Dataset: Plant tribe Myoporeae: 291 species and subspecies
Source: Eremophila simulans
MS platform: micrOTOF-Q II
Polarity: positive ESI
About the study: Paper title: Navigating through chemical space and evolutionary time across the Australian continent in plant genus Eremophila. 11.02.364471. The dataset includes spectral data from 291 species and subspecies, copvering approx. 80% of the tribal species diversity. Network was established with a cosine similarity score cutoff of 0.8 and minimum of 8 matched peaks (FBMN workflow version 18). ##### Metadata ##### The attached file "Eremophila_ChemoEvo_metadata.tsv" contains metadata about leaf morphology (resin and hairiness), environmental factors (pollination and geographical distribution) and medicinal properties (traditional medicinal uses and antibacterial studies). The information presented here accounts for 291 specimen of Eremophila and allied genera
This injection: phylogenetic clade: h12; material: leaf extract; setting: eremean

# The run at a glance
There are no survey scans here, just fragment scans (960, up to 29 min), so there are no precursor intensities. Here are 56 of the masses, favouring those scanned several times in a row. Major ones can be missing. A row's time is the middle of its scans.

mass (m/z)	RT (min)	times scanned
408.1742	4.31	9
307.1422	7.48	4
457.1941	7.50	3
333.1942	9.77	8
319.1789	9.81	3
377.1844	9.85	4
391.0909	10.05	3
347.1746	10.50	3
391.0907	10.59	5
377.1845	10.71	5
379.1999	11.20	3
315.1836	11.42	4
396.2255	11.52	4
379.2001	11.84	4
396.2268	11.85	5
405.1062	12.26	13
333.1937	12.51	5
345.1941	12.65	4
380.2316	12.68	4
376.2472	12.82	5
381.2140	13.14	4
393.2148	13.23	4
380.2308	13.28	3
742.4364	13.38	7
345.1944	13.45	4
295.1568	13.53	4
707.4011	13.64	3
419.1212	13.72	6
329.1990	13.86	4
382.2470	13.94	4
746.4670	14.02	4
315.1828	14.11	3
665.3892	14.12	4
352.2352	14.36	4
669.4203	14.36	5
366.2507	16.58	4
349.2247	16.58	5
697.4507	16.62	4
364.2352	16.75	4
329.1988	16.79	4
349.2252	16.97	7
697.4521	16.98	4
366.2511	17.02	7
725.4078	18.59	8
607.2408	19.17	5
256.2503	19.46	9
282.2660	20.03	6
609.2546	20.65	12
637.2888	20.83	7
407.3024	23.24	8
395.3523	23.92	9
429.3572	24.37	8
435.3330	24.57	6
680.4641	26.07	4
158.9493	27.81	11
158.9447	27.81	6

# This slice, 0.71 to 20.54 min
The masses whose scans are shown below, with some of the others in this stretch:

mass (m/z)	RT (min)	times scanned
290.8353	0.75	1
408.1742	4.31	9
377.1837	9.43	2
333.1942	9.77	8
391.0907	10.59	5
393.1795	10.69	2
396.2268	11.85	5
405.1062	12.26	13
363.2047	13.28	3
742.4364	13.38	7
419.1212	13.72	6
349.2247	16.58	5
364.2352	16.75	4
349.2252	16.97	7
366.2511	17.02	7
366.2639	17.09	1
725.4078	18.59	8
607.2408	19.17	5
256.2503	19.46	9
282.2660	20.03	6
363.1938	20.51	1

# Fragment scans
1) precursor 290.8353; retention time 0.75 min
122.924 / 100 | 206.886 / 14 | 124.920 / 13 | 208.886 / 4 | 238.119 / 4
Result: Likely inorganic or metal-containing ion.

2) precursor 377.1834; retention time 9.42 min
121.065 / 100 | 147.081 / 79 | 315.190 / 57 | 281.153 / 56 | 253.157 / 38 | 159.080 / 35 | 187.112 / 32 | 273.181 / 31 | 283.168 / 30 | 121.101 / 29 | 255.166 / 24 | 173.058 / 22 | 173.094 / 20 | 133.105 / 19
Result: Best ion formula, uncertain: C21H24F3N2O+.
Chance of each structure for C21H23F3N2O [M+H]+: COc1ccc2c(c1)CCC1C2CCC2(C)c3[nH]nc(C(F)(F)F)c3CC12 (0.32); something else (0.68)
Peaks: 121.065 C8H9O+; 147.081 C10H11O+; 159.080 C11H11O+; 173.058 C9H8F3+; 187.112 C13H15O+; 253.157 C18H21O+; 281.153 C17H20F3+; 283.168 C17H22F3+; 315.190 C19H24FN2O+

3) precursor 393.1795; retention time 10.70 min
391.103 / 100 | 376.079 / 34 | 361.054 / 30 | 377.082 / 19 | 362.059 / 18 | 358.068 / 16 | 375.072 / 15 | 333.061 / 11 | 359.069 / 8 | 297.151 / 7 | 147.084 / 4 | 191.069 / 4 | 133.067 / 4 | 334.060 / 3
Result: Reads as iron adduct ion (FeC16H35NO6+).

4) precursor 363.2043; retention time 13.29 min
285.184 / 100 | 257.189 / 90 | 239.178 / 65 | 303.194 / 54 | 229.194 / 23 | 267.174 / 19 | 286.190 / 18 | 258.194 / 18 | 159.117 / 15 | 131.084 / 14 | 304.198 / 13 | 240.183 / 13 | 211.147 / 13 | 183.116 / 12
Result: Reads as calcium adduct ion (CaC16H35O6+).

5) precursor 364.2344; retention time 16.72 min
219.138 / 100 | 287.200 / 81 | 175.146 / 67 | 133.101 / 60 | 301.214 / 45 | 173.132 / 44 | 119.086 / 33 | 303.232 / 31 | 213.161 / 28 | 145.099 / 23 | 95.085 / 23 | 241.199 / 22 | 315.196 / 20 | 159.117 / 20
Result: Best ion formula, uncertain: C17H34NO7+. This spectrum alone may not be enough to confirm it.
Peaks: 95.085 C7H11+; 119.086 C9H11+; 133.101 C10H13+; 159.117 C12H15+; 173.132 C13H17+; 175.146 C13H19+; 213.161 C16H21+; 219.138 C14H19O2+

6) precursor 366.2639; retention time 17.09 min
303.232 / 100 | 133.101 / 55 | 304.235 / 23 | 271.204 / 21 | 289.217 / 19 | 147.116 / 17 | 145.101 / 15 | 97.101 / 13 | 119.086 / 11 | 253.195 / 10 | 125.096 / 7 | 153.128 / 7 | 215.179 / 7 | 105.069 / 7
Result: Best ion formula, uncertain: C21H36NO4+.
Peaks: 97.101 C7H13+; 105.069 C8H9+; 119.086 C9H11+; 125.096 C8H13O+; 133.101 C10H13+; 145.101 C11H13+; 147.116 C11H15+; 153.128 C10H17O+; 215.179 C16H23+; 253.195 C19H25+; 271.204 C19H27O+; 289.217 C19H29O2+; 303.232 C20H31O2+

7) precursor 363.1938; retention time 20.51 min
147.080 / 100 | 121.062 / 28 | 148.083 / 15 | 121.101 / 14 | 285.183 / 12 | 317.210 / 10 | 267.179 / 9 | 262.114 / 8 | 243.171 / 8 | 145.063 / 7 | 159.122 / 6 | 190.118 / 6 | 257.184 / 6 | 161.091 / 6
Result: Best ion formula, uncertain: C19H27N2O5+.
Peaks: 121.062 C3H9N2O3+; 121.101 C9H13+; 145.063 C10H9O+; 147.080 C10H11O+; 161.091 C6H13N2O3+

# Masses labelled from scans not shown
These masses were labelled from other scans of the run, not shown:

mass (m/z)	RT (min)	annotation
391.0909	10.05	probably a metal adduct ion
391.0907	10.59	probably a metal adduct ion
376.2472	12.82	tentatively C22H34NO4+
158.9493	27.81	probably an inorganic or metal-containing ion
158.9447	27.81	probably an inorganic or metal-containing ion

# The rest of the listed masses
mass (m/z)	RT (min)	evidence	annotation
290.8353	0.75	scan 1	probably an inorganic or metal-containing ion
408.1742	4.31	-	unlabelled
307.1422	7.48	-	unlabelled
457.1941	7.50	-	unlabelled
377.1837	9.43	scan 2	tentatively C21H24F3N2O+
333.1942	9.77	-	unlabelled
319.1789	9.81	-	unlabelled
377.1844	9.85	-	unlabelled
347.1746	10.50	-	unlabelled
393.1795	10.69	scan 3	probably an iron adduct ion
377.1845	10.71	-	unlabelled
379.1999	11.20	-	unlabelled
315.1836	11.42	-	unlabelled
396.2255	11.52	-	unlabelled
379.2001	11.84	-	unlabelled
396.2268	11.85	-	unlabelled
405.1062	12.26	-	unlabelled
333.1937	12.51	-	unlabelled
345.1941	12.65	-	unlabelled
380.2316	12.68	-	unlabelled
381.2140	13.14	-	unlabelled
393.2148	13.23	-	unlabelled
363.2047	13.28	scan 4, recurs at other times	probably a calcium adduct ion (perhaps background, or a peak's tail)
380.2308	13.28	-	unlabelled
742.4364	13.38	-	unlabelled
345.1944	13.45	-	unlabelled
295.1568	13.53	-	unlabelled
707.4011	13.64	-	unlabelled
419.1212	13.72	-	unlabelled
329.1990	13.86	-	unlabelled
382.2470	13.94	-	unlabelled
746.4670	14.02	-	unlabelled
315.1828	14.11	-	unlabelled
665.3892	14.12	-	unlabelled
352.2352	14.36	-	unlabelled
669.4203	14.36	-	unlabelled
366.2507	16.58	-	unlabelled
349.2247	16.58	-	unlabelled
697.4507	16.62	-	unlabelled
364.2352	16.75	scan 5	tentatively C17H34NO7+
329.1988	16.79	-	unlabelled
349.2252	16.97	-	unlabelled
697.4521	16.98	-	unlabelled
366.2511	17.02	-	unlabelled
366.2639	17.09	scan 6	tentatively C21H36NO4+
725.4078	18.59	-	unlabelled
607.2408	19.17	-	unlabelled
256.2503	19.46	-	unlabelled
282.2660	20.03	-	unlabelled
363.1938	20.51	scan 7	tentatively C19H27N2O5+
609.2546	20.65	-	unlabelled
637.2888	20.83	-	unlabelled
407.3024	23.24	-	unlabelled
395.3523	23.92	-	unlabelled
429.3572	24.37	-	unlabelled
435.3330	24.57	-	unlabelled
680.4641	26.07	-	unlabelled